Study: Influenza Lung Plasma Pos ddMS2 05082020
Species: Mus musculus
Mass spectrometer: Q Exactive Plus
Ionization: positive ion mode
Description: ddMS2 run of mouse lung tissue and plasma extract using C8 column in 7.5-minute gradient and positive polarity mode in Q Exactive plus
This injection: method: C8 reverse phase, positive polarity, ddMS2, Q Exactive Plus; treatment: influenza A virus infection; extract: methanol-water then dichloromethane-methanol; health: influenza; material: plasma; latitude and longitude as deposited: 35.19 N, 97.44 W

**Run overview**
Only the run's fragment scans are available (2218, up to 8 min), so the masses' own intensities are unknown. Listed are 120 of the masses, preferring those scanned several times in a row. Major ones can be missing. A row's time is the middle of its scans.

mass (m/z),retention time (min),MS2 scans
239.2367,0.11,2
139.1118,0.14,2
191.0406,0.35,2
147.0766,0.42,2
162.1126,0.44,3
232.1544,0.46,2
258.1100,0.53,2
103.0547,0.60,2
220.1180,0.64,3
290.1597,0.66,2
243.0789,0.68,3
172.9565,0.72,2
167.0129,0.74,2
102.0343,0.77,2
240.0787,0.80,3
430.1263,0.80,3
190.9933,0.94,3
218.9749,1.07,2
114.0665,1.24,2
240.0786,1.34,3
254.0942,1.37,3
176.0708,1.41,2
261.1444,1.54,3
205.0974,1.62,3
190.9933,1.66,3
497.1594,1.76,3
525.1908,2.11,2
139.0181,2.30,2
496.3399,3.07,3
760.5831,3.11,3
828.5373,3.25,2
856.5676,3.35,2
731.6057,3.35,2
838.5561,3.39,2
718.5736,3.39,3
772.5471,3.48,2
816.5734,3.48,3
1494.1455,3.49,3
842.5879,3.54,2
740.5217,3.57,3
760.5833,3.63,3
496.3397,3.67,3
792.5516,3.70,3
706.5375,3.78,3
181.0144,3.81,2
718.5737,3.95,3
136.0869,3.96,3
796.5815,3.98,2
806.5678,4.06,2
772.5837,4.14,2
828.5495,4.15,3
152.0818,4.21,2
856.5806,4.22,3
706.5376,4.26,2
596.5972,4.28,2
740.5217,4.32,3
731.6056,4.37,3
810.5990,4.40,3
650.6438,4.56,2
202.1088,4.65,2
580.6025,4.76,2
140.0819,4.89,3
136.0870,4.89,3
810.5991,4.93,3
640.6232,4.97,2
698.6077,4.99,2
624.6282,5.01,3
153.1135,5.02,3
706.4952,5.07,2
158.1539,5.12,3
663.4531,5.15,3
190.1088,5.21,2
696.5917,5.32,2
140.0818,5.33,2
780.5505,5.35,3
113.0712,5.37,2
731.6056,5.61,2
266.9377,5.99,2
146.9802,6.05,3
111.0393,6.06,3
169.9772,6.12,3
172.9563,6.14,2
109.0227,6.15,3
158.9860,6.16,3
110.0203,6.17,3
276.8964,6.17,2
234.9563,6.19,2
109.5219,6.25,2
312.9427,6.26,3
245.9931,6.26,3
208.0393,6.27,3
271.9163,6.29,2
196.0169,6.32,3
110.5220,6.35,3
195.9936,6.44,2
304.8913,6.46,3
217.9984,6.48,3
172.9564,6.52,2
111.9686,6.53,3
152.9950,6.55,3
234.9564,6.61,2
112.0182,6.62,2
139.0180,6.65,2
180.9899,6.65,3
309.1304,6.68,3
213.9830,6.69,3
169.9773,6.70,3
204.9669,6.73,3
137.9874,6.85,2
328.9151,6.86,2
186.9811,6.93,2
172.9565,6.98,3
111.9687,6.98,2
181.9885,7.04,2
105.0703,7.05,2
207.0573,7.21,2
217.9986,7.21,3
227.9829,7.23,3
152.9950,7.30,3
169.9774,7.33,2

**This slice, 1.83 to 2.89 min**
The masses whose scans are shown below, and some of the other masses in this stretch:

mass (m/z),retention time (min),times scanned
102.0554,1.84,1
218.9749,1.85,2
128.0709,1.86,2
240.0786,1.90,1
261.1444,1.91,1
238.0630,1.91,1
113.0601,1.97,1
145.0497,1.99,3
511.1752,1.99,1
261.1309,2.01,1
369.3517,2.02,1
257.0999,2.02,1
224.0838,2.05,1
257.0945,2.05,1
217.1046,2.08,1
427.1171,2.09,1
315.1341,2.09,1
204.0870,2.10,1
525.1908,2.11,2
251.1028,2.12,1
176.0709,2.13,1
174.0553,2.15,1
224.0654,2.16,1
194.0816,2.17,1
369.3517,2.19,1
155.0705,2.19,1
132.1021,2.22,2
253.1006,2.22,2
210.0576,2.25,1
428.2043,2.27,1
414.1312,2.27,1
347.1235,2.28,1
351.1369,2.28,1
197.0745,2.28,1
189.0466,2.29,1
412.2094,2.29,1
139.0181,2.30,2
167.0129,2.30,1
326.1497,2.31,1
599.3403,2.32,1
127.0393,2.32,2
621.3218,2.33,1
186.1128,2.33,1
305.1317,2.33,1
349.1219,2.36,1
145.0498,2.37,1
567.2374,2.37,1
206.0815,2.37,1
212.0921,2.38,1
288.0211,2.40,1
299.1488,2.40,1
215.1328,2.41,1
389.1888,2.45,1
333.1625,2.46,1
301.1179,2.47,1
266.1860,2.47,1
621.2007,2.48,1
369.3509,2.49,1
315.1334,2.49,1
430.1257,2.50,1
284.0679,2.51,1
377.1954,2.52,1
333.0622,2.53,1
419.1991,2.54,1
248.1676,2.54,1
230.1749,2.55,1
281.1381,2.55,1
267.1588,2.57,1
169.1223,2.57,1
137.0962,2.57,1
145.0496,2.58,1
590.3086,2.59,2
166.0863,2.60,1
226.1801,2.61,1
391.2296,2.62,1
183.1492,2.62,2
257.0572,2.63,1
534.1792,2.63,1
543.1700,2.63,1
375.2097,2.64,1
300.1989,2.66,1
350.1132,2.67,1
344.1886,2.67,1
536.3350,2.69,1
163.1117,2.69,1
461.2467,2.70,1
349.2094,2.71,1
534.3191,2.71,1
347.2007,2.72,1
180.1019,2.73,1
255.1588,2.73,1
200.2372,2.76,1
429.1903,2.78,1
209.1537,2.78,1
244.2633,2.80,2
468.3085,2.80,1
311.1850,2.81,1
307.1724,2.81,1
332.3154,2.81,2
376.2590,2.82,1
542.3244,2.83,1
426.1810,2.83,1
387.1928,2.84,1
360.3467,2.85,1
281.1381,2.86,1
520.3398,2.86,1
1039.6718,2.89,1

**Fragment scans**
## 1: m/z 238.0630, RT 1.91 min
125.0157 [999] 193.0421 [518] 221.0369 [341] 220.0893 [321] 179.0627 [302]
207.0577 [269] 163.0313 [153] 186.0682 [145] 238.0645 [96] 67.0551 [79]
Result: Composition C12H13ClNO2+; not identified further. Confidence 0.95.
Assigned peaks:
- 67.0551 C5H7+
- 125.0157 C7H6Cl+
- 163.0313 C10H8Cl+ loss of C2H5NO2
- 179.0627 C11H12Cl+ loss of CHNO2
- 193.0421 C11H10ClO+ loss of CH3NO
- 221.0369 C12H10ClO2+ loss of NH3
- 238.0645 C12H13ClNO2+ precursor

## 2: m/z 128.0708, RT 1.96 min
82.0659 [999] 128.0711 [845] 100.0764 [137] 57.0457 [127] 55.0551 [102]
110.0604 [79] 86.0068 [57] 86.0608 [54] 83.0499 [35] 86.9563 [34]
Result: Composition C6H10NO2+; not identified further. Confidence 1.00.
Assigned peaks:
- 55.0551 C4H7+ loss of C2H3NO2
- 82.0659 C5H8N+ loss of CH2O2
- 86.0608 C4H8NO+ loss of C2H2O
- 100.0764 C5H10NO+ loss of CO
- 110.0604 C6H8NO+ loss of H2O
- 128.0711 C6H10NO2+ precursor

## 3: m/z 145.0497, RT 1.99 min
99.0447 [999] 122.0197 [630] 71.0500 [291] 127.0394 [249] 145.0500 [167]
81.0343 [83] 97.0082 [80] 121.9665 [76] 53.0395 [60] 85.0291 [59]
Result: Composition C6H9O4+; not identified further. Confidence 1.00.
Assigned peaks:
- 53.0395 C4H5+ loss of C2H4O4
- 71.0500 C4H7O+ loss of C2H2O3
- 81.0343 C5H5O+ loss of CH2O2 + H2O
- 85.0291 C4H5O2+ loss of C2H4O2
- 99.0447 C5H7O2+ loss of CH2O2
- 127.0394 C6H7O3+ loss of H2O
- 145.0500 C6H9O4+ precursor

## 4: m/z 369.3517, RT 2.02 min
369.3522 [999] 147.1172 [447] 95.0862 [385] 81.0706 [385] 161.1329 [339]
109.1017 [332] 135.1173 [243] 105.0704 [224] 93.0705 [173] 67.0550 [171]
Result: Composition C27H45+; not identified further. Confidence 1.00. Likely class: Steroids and steroid derivatives.
Assigned peaks:
- 67.0550 C5H7+
- 81.0706 C6H9+
- 93.0705 C7H9+
- 95.0862 C7H11+
- 105.0704 C8H9+
- 109.1017 C8H13+
- 135.1173 C10H15+
- 147.1172 C11H15+
- 161.1329 C12H17+
- 369.3522 C27H45+ precursor

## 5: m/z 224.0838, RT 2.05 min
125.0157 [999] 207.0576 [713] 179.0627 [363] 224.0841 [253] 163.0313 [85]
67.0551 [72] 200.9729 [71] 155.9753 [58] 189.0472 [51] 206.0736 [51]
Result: Composition C12H15ClNO+; not identified further. Confidence 1.00. Likely class: Benzene and substituted derivatives.
Assigned peaks:
- 67.0551 C5H7+
- 125.0157 C7H6Cl+ loss of C5H9NO
- 163.0313 C10H8Cl+ loss of C2H7NO
- 179.0627 C11H12Cl+ loss of CH3NO
- 189.0472 C12H10Cl+ loss of H2O + NH3
- 206.0736 C12H13ClN+ loss of H2O
- 207.0576 C12H12ClO+ loss of NH3
- 224.0841 C12H15ClNO+ precursor

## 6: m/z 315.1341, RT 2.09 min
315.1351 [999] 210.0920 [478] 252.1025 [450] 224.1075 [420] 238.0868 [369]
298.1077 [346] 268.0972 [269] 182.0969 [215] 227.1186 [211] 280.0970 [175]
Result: Ion formula probably C17H19N2O4+. Confidence 0.88.
Assigned peaks:
- 182.0969 C13H12N+
- 210.0920 C14H12NO+
- 224.1075 C15H14NO+ loss of C2H5NO3
- 227.1186 C14H15N2O+ loss of C3H4O3
- 238.0868 C15H12NO2+ loss of C2H7NO2
- 252.1025 C16H14NO2+ loss of CH5NO2
- 268.0972 C16H14NO3+ loss of CH5NO
- 315.1351 C17H19N2O4+ precursor

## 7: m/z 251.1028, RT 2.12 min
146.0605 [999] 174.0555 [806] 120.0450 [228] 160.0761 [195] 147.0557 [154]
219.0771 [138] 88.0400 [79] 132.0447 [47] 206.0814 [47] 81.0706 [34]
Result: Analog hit: 2-[(2-aminobenzoyl)amino]propanoic acid | CC(NC(=O)c1ccccc1N)C(=O)O | [M+H]+ | delta +42.0106 | +C2H2O. (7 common, 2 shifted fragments) Likely C12H14N2O4, observed as [M+H]+. The formula is firmer than the structure.
Assigned peaks:
- 120.0450 C7H6NO+
- 132.0447 C8H6NO+
- 146.0605 C9H8NO+
- 147.0557 C8H7N2O+
- 160.0761 C10H10NO+ loss of C2H5NO3
- 174.0555 C10H8NO2+ loss of C2H7NO2

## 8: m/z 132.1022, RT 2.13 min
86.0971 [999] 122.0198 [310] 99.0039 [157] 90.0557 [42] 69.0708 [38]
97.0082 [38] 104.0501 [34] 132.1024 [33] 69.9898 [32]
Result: Ion C6H14NO2+, likely [M+H]+ of C6H13NO2; structure open. Confidence 0.99. Likely class: Carboxylic acids and derivatives.
Structure candidates for C6H13NO2 [M+H]+, most likely first:
- 0.25 Leucine, CC(C)CC(N)C(=O)O
- 0.13 Isoleucine, CCC(C)C(N)C(=O)O
- 0.03 Norleucine, CCCCC(N)C(=O)O
- 0.59 not listed
Assigned peaks:
- 86.0971 C5H12N+ loss of CH2O2
- 90.0557 C3H8NO2+ loss of C3H6
- 132.1024 C6H14NO2+ precursor

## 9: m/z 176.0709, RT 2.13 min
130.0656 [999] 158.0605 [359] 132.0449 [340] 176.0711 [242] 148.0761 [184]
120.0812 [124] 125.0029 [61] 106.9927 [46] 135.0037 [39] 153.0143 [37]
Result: Ion C10H10NO2+, likely [M+H]+ of C10H9NO2; structure open. Confidence 0.91.
Assigned peaks:
- 120.0812 C8H10N+ loss of C2O2
- 130.0656 C9H8N+ loss of CH2O2
- 132.0449 C8H6NO+ loss of C2H4O
- 148.0761 C9H10NO+ loss of CO
- 158.0605 C10H8NO+ loss of H2O
- 176.0711 C10H10NO2+ precursor

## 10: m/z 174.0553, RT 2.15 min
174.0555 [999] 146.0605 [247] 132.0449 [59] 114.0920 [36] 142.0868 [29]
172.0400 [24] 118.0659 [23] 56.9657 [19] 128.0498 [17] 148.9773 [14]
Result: Composition C10H8NO2+; not identified further. Confidence 1.00.
Assigned peaks:
- 118.0659 C8H8N+ loss of C2O2
- 128.0498 C9H6N+ loss of CH2O2
- 132.0449 C8H6NO+ loss of C2H2O
- 146.0605 C9H8NO+ loss of CO
- 174.0555 C10H8NO2+ precursor

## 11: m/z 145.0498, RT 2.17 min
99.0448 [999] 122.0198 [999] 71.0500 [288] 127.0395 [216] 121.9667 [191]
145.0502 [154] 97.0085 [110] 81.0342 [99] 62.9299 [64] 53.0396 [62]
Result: Composition C6H9O4+; not identified further. Confidence 0.99.
Assigned peaks:
- 53.0396 C4H5+ loss of C2H4O4
- 71.0500 C4H7O+ loss of C2H2O3
- 81.0342 C5H5O+ loss of CH2O2 + H2O
- 99.0448 C5H7O2+ loss of CH2O2
- 127.0395 C6H7O3+ loss of H2O
- 145.0502 C6H9O4+ precursor

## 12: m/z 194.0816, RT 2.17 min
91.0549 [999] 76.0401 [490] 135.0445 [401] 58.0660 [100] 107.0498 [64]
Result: Phenylacetylglycine, O=C(O)CNC(=O)Cc1ccccc1; C10H11NO3, [M+H]+. No standard was run. Confidence 0.93. Likely class: Carboxylic acids and derivatives.
Structure candidates for C10H11NO3 [M+H]+, most likely first:
- 0.93 Phenylacetylglycine, O=C(O)CNC(=O)Cc1ccccc1
- 0.07 not listed
Assigned peaks:
- 58.0660 C3H8N+
- 76.0401 C2H6NO2+
- 91.0549 C7H7+ benzyl/tropylium
- 107.0498 C7H7O+ loss of C3H5NO2
- 135.0445 C8H7O2+ loss of C2H5NO

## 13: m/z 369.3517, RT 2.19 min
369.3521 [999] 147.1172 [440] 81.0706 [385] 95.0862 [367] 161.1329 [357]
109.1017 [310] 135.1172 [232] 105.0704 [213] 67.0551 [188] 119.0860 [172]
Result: Composition C27H45+; not identified further. Confidence 1.00. Likely class: Steroids and steroid derivatives.
Assigned peaks:
- 67.0551 C5H7+
- 81.0706 C6H9+
- 95.0862 C7H11+
- 105.0704 C8H9+
- 109.1017 C8H13+
- 119.0860 C9H11+
- 135.1172 C10H15+
- 147.1172 C11H15+
- 161.1329 C12H17+
- 369.3521 C27H45+ precursor

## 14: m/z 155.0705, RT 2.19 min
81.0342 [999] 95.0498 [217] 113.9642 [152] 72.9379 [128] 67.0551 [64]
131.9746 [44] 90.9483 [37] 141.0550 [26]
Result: Composition C8H11O3+; not identified further. Confidence 0.99.
Structure candidates for C8H10O3 [M+H]+, most likely first:
- 0.17 methyl 3-(furan-2-yl)propanoate, COC(=O)CCc1ccco1
- 0.83 not listed
Assigned peaks:
- 67.0551 C5H7+ loss of C3H4O3
- 81.0342 C5H5O+ loss of C3H6O2
- 95.0498 C6H7O+ loss of C2H4O2

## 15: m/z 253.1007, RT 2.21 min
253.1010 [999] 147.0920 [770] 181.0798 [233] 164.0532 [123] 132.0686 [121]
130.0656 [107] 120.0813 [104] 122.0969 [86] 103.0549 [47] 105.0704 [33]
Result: Ion C12H17N2O2S+, likely [M+H]+ of C12H16N2O2S; structure open. Confidence 0.89. Likely class: Benzene and substituted derivatives.
Structure candidates for C12H16N2O2S [M+H]+, most likely first:
- 0.17 Cc1cccc(C)c1N=C(N)SCCC(=O)O (in silico)
- 0.83 not listed
Assigned peaks:
- 103.0549 C8H7+
- 105.0704 C8H9+
- 120.0813 C8H10N+
- 122.0969 C8H12N+
- 130.0656 C9H8N+
- 132.0686 C8H8N2+•
- 147.0920 C9H11N2+
- 164.0532 C9H10NS+ loss of C3H7NO2
- 181.0798 C9H13N2S+ loss of C3H4O2
- 253.1010 C12H17N2O2S+ precursor

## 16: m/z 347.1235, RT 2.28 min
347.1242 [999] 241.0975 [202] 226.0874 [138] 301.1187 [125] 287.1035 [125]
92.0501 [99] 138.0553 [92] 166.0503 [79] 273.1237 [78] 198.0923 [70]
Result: Ion C17H19N2O6+, likely [M+H]+ of C17H18N2O6; structure open. Confidence 0.80.
Assigned peaks:
- 92.0501 C6H6N+
- 138.0553 C7H8NO2+
- 166.0503 C8H8NO3+
- 198.0923 C13H12NO+
- 226.0874 C14H12NO2+
- 241.0975 C14H13N2O2+
- 273.1237 C15H17N2O3+ loss of C2H2O3
- 287.1035 C15H15N2O4+ loss of C2H4O2
- 301.1187 C16H17N2O4+ loss of CH2O2
- 347.1242 C17H19N2O6+ precursor

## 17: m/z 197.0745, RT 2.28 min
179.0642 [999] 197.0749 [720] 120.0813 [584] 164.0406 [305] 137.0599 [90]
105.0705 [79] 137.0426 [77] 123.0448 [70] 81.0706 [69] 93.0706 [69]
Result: Formula only (level 4): C9H12N2OS, [M+H]+.
Assigned peaks:
- 81.0706 C6H9+
- 93.0706 C7H9+
- 105.0705 C8H9+ loss of CH4N2OS
- 120.0813 C8H10N+ loss of CH3NOS
- 137.0426 C8H9S+ loss of CH4N2O
- 164.0406 C8H8N2S+•
- 179.0642 C9H11N2S+ loss of H2O
- 197.0749 C9H13N2OS+ precursor

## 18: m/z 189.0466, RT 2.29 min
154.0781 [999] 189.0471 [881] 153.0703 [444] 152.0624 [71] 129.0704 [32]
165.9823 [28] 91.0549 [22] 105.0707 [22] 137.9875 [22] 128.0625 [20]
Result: Composition C12H10Cl+; not identified further. Confidence 0.99.
Structure candidates, most likely first:
- 0.14 1-(8-chloronaphthalen-1-yl)ethanol, CC(O)c1cccc2cccc(Cl)c12 as [M+H-H2O]+
- 0.05 Clc1ccc(-c2ccccc2)cc1 as [M+H]+
- 0.81 not listed
Assigned peaks:
- 153.0703 C12H9+ loss of HCl
- 154.0781 C12H10+•
- 189.0471 C12H10Cl+ precursor

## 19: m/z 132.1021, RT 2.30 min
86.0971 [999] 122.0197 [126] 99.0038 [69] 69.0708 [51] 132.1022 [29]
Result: Ion C6H14NO2+, likely [M+H]+ of C6H13NO2; structure open. Confidence 0.99. Likely class: Carboxylic acids and derivatives.
Structure candidates for C6H13NO2 [M+H]+, most likely first:
- 0.25 Leucine, CC(C)CC(N)C(=O)O
- 0.13 Isoleucine, CCC(C)C(N)C(=O)O
- 0.03 Norleucine, CCCCC(N)C(=O)O
- 0.59 not listed
Assigned peaks:
- 69.0708 C5H9+ loss of CH5NO2
- 86.0971 C5H12N+ loss of CH2O2
- 132.1022 C6H14NO2+ precursor

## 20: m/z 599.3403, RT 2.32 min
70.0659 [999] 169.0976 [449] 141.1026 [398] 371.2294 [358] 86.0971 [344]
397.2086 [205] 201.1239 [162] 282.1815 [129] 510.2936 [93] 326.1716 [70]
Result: Ion C27H47N6O9+, likely [M+H]+ of C27H46N6O9; structure open. Confidence 0.99. Likely class: Polypeptides.
Assigned peaks:
- 70.0659 C4H8N+
- 86.0971 C5H12N+
- 141.1026 C7H13N2O+
- 169.0976 C8H13N2O2+
- 201.1239 C9H17N2O3+
- 397.2086 C18H29N4O6+
- 510.2936 C24H40N5O7+ loss of C3H7NO2

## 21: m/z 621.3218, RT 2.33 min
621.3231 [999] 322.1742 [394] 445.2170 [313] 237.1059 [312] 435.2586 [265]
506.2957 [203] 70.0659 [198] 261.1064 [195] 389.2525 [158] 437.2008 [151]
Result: Elutes with scan 20, and together they fit one molecule, C27H46N6O9, as [M+H]+ there and [M+Na]+ here. The ion is then C27H46N6NaO9+.
Assigned peaks:
- 70.0659 C4H8N+
- 445.2170 C18H34N2NaO9+
- 621.3231 C27H46N6NaO9+ precursor

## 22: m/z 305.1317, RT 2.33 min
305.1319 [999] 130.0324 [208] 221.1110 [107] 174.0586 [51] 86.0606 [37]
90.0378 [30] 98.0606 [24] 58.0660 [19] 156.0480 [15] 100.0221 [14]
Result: Ion formula probably C16H21N2O2S+. Confidence 0.80.
Assigned peaks:
- 58.0660 C3H8N+
- 86.0606 C4H8NO+
- 90.0378 C3H8NS+
- 98.0606 C5H8NO+
- 100.0221 C4H6NS+
- 130.0324 C5H8NOS+
- 156.0480 C7H10NOS+
- 174.0586 C7H12NO2S+
- 221.1110 C12H17N2S+ loss of C4H4O2
- 305.1319 C16H21N2O2S+ precursor

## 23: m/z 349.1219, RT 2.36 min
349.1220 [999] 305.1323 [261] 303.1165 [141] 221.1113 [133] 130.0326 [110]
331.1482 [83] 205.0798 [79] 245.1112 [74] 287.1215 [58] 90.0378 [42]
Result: C17H21N2O4S+ fits the precursor's mass; [M+H]+ of C17H20N2O4S. Structure not assigned.
Assigned peaks:
- 90.0378 C3H8NS+
- 130.0326 C5H8NOS+
- 205.0798 C11H13N2S+
- 221.1113 C12H17N2S+
- 245.1112 C14H17N2S+
- 303.1165 C16H19N2O2S+ loss of CH2O2
- 305.1323 C16H21N2O2S+ loss of CO2
- 349.1220 C17H21N2O4S+ precursor

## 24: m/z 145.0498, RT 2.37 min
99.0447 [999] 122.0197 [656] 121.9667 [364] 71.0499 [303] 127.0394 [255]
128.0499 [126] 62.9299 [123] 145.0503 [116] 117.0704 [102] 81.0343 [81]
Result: Composition C6H9O4+; not identified further. Confidence 0.99.
Assigned peaks:
- 71.0499 C4H7O+ loss of C2H2O3
- 81.0343 C5H5O+ loss of CH2O2 + H2O
- 99.0447 C5H7O2+ loss of CH2O2
- 127.0394 C6H7O3+ loss of H2O
- 145.0503 C6H9O4+ precursor

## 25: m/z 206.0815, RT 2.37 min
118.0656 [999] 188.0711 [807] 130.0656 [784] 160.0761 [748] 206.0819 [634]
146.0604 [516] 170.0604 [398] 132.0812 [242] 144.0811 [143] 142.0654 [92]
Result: Level 2: Indolelactic acid | C11H11NO3 | [M+H]+ | c1ccc2[nH]cc(CC(O)C(=O)O)c2c1. (Indoles and derivatives).
Assigned peaks:
- 118.0656 C8H8N+ from *c1c[nH]c2ccccc12
- 130.0656 C9H8N+ indolylmethyl (quinolinium)
- 132.0812 C9H10N+ from *Cc1c[nH]c2ccccc12
- 142.0654 C10H8N+ loss of CH2O2 + H2O
- 144.0811 C10H10N+ loss of CH2O3
- 146.0604 C9H8NO+ loss of C2H4O2
- 160.0761 C10H10NO+ loss of CH2O2
- 170.0604 C11H8NO+ loss of 2 H2O
- 188.0711 C11H10NO2+ loss of H2O
- 206.0819 C11H12NO3+ precursor

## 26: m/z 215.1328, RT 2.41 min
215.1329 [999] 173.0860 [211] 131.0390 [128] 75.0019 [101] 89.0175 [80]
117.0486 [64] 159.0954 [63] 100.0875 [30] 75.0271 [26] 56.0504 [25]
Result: Ranked ion formulas (unconfirmed): C9H19N4S+, score 0.09. Mass differences fit C3H6 to 173.0860. By mass alone: 100.0875 C4H10N3+, 56.0504 C3H6N+.

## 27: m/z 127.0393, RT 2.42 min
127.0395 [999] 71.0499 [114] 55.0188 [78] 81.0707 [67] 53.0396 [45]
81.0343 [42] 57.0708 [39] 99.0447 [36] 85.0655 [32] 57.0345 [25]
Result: Composition C6H7O3+; not identified further. Confidence 1.00.
Assigned peaks:
- 53.0396 C4H5+ loss of C2H2O3
- 55.0188 C3H3O+ loss of C3H4O2
- 57.0345 C3H5O+ loss of C3H2O2
- 71.0499 C4H7O+ loss of C2O2
- 81.0343 C5H5O+ loss of CH2O2
- 99.0447 C5H7O2+ loss of CO
- 127.0395 C6H7O3+ precursor

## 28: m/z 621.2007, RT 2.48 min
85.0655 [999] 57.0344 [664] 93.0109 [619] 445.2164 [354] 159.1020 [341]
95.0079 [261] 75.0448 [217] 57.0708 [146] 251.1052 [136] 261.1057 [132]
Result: Ion formula probably C31H33N4O8S+. Confidence 0.56.
Assigned peaks:
- 57.0344 C3H5O+
- 57.0708 C4H9+
- 75.0448 C3H7O2+
- 85.0655 C5H9O+
- 159.1020 C8H15O3+
- 251.1052 C12H15N2O4+
- 261.1057 C5H17N4O8+
- 445.2164 C27H29N2O4+

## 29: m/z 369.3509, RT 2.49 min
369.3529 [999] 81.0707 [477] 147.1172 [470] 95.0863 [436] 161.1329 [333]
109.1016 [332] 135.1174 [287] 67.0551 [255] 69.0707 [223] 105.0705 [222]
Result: Precursor ion composition C27H45+; no structure assigned.
Assigned peaks:
- 67.0551 C5H7+
- 69.0707 C5H9+
- 81.0707 C6H9+
- 95.0863 C7H11+
- 105.0705 C8H9+
- 109.1016 C8H13+
- 135.1174 C10H15+
- 147.1172 C11H15+
- 161.1329 C12H17+
- 369.3529 C27H45+ precursor

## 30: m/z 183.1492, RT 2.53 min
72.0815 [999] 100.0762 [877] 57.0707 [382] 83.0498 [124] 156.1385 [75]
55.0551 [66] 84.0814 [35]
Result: Composition C10H19N2O+; not identified further. Confidence 1.00.
Assigned peaks:
- 55.0551 C4H7+
- 57.0707 C4H9+
- 72.0815 C4H10N+
- 83.0498 C5H7O+
- 100.0762 C5H10NO+ loss of C5H9N
- 156.1385 C9H18NO+ loss of HCN

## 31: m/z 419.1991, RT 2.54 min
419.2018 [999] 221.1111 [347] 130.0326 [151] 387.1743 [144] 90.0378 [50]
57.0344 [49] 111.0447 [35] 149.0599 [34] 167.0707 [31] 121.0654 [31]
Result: Ranked ion formulas (unconfirmed): C22H31N2O4S+, score 0.29. Mass differences fit CH4O to 387.1743. By mass alone: 121.0654 C8H9O+, 111.0447 C6H7O2+, 57.0344 C3H5O+.

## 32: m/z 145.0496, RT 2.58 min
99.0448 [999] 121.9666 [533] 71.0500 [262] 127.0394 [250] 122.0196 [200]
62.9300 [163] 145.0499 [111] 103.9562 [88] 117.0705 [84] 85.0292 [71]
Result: Composition C6H9O4+; not identified further. Confidence 0.99.
Assigned peaks:
- 71.0500 C4H7O+ loss of C2H2O3
- 85.0292 C4H5O2+ loss of C2H4O2
- 99.0448 C5H7O2+ loss of CH2O2
- 127.0394 C6H7O3+ loss of H2O
- 145.0499 C6H9O4+ precursor

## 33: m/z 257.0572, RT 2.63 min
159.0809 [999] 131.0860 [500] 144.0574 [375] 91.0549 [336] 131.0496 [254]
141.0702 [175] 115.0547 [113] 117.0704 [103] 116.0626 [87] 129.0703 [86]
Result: Ion formula probably C11H14O5P+. Confidence 0.61.
Assigned peaks:
- 91.0549 C7H7+
- 115.0547 C9H7+
- 117.0704 C9H9+
- 129.0703 C10H9+
- 131.0496 C9H7O+
- 131.0860 C10H11+
- 141.0702 C11H9+
- 144.0574 C10H8O+•
- 159.0809 C11H11O+ loss of H3PO4

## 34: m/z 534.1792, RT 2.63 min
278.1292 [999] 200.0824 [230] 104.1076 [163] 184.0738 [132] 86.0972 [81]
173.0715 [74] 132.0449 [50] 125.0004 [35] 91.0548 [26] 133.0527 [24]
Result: By mass alone: 104.1076 C5H14NO+, 86.0972 C5H12N+. Commonly read as 104.1076 (choline), though other structures fit.

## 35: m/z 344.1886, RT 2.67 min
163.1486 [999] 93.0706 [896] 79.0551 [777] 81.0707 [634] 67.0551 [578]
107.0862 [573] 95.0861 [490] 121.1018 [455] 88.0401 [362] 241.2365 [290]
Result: Ion C17H30NO4S+, likely [M+H]+ of C17H29NO4S; structure open. Confidence 0.71.
Assigned peaks:
- 67.0551 C5H7+
- 79.0551 C6H7+
- 81.0707 C6H9+
- 88.0401 C3H6NO2+
- 93.0706 C7H9+
- 95.0861 C7H11+
- 107.0862 C8H11+
- 121.1018 C9H13+
- 163.1486 C12H19+

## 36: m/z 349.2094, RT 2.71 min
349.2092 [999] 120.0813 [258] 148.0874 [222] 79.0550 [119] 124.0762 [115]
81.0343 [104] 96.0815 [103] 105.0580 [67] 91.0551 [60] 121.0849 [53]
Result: By mass alone: 148.0874 C8H10N3+, 124.0762 C7H10NO+, 120.0813 C8H10N+, 96.0815 C6H10N+, 91.0551 C7H7+, 81.0343 C5H5O+, 79.0550 C6H7+. Commonly read as 120.0813 (phenylalanine immonium), 91.0551 (benzyl or tropylium), though other structures fit.

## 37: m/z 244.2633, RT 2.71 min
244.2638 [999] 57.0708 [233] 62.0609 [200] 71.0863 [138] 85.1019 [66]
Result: Ion C15H34NO+, likely [M+H]+ of C15H33NO; structure open. Confidence 0.99.
Structure candidates for C15H33NO [M+H]+, most likely first:
- 0.16 2-(tridecan-2-ylamino)ethanol, CCCCCCCCCCCC(C)NCCO
- 0.84 not listed
Assigned peaks:
- 57.0708 C4H9+
- 62.0609 C2H8NO+
- 71.0863 C5H11+
- 85.1019 C6H13+
- 244.2638 C15H34NO+ precursor

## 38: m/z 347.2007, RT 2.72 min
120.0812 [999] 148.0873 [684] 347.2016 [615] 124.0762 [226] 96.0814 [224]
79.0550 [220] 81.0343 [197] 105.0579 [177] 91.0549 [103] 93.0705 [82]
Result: By mass alone: 148.0873 C8H10N3+, 120.0812 C8H10N+, 96.0814 C6H10N+, 93.0705 C7H9+, 91.0549 C7H7+, 81.0343 C5H5O+, 79.0550 C6H7+. Commonly read as 120.0812 (phenylalanine immonium), though other structures fit.

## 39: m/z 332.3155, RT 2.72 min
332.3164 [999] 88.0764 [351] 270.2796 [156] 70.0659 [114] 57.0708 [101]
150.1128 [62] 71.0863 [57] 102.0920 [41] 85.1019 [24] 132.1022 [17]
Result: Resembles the [M+H]+ spectrum of Lauryldiethanolamine (CCCCCCCCCCCCN(CCO)CCO, m/z 274.2741); the precursor differs by +C3H6O. 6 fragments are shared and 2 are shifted. Likely C19H41NO3, observed as [M+H]+. The scaffold is a hypothesis.
Assigned peaks:
- 57.0708 C4H9+
- 70.0659 C4H8N+
- 71.0863 C5H11+
- 85.1019 C6H13+
- 88.0764 C4H10NO+
- 102.0920 C5H12NO+
- 132.1022 C6H14NO2+
- 270.2796 C17H36NO+ loss of C2H6O2
- 332.3164 C19H42NO3+ precursor

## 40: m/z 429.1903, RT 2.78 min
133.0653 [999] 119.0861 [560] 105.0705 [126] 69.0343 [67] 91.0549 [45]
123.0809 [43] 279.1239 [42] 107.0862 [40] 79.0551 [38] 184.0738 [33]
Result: Ion formula probably C24H29O7+. Confidence 0.88.
Assigned peaks:
- 69.0343 C4H5O+
- 91.0549 C7H7+
- 105.0705 C8H9+
- 119.0861 C9H11+
- 123.0809 C8H11O+
- 133.0653 C9H9O+
- 279.1239 C15H19O5+

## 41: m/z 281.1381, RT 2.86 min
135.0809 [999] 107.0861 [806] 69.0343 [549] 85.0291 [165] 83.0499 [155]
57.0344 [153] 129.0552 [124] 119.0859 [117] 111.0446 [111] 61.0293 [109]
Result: Composition C15H21O5+; not identified further. Confidence 1.00.
Structure candidates for C15H22O6 [M+H-H2O]+, most likely first:
- 0.27 Cc1ccc(C2OC(CO)C(O)C(C(O)CO)O2)cc1C
- 0.09 Cc1ccc(C2OCC(O)C(C(O)C(O)CO)O2)cc1C
- 0.07 Cc1ccc(C2OCC(O)C(C(O)C(O)CO)O2)c(C)c1
- 0.57 not listed
Assigned peaks:
- 57.0344 C3H5O+
- 61.0293 C2H5O2+
- 69.0343 C4H5O+
- 83.0499 C5H7O+
- 85.0291 C4H5O2+
- 107.0861 C8H11+
- 111.0446 C6H7O2+
- 119.0859 C9H11+
- 129.0552 C6H9O3+
- 135.0809 C9H11O+

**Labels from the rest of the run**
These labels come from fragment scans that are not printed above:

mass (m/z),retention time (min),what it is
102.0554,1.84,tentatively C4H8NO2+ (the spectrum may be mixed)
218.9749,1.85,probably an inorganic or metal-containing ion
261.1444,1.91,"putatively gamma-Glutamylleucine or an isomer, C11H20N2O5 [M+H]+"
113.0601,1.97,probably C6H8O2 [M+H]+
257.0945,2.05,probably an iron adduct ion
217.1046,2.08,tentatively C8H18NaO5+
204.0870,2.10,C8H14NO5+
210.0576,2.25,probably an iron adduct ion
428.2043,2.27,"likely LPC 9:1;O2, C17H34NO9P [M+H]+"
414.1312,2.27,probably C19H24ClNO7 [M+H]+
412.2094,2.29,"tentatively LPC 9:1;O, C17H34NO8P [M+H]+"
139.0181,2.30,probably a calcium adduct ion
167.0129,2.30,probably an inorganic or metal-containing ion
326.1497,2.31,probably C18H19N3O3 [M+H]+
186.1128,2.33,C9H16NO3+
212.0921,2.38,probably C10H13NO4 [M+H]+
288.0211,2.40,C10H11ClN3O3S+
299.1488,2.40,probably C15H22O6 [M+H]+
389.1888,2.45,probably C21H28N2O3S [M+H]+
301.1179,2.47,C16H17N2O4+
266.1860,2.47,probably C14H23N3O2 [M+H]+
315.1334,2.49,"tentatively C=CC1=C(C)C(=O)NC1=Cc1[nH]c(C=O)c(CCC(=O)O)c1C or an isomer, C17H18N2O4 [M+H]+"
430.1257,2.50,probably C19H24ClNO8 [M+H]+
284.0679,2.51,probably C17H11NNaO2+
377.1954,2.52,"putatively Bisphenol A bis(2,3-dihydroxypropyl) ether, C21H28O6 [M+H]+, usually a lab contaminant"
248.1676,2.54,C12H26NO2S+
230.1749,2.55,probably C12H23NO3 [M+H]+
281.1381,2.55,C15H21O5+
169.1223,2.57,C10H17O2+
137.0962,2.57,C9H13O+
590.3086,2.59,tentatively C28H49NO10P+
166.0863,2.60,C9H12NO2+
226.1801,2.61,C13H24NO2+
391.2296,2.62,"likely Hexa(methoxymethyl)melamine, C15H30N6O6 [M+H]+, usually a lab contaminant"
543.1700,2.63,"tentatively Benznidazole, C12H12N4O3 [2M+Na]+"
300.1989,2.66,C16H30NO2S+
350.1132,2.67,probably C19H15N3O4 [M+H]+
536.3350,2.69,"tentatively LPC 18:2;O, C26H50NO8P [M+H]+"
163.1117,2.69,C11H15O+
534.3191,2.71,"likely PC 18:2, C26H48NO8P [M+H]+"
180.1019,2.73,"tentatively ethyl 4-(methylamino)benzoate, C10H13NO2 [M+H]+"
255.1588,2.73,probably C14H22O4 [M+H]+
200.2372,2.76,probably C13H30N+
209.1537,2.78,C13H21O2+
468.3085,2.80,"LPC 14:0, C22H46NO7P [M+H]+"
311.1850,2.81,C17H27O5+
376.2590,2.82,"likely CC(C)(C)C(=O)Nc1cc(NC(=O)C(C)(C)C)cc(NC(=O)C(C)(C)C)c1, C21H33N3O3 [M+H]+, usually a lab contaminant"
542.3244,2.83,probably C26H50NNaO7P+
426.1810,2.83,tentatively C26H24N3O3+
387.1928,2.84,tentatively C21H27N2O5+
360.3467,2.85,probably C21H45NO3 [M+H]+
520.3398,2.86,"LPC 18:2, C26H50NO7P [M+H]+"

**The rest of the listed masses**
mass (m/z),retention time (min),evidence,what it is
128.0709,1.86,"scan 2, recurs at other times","C6H10NO2+ (perhaps background, or a peak's tail)"
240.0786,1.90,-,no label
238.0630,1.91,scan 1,C12H13ClNO2+
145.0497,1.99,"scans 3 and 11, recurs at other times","C6H9O4+ (perhaps background, or a peak's tail)"
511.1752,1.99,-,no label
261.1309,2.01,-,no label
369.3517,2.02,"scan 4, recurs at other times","C27H45+ (perhaps background, or a peak's tail)"
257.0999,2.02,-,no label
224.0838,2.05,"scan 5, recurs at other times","C12H15ClNO+ (perhaps background, or a peak's tail)"
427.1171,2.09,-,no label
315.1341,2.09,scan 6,tentatively C17H19N2O4+
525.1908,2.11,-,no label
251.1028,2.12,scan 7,probably C12H14N2O4 [M+H]+
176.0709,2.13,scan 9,probably C10H9NO2 [M+H]+
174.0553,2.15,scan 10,C10H8NO2+
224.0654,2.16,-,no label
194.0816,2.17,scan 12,"Phenylacetylglycine, C10H11NO3 [M+H]+"
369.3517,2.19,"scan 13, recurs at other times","C27H45+ (perhaps background, or a peak's tail)"
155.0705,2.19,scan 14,C8H11O3+
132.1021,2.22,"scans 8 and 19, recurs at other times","probably C6H13NO2 [M+H]+ (perhaps background, or a peak's tail)"
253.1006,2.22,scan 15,probably C12H16N2O2S [M+H]+
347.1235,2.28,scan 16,probably C17H18N2O6 [M+H]+
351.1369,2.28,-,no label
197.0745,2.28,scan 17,probably C9H12N2OS [M+H]+
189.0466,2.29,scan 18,C12H10Cl+
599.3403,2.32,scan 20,probably C27H46N6O9 [M+H]+
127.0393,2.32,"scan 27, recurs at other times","C6H7O3+ (perhaps background, or a peak's tail)"
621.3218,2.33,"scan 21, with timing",probably [M+Na]+ of the molecule that gives 599.3403 (C27H46N6O9)
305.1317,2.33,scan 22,tentatively C16H21N2O2S+
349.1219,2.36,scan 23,probably C17H20N2O4S [M+H]+
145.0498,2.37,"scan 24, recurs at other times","C6H9O4+ (perhaps background, or a peak's tail)"
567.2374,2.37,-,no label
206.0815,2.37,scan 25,"putatively Indolelactic acid, C11H11NO3 [M+H]+"
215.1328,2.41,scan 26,no label
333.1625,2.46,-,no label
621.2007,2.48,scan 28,tentatively C31H33N4O8S+
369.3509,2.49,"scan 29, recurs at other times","C27H45+ (perhaps background, or a peak's tail)"
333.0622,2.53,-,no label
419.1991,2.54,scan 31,no label
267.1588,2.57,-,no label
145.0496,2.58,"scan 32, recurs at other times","C6H9O4+ (perhaps background, or a peak's tail)"
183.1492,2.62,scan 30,C10H19N2O+
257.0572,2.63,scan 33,tentatively C11H14O5P+
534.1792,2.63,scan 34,no label
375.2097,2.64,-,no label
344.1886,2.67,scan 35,probably C17H29NO4S [M+H]+
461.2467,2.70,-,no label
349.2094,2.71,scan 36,no label
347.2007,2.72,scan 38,no label
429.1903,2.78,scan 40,tentatively C24H29O7+
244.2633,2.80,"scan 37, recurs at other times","probably C15H33NO [M+H]+ (perhaps background, or a peak's tail)"
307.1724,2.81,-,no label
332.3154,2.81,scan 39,probably C19H41NO3 [M+H]+
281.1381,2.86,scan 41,C15H21O5+
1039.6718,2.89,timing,probably [2M+H]+ of the molecule that gives 520.3398 (LPC 18:2)

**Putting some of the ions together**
- At 2.32 min, 2 masses probably come from one molecule, C27H46N6O9: 599.3403 [M+H]+ and 621.3218 [M+Na]+.
- At 2.86 min, 2 masses probably come from one molecule, LPC 18:2 (C26H50NO7P): 520.3398 [M+H]+ and 1039.6718 [2M+H]+.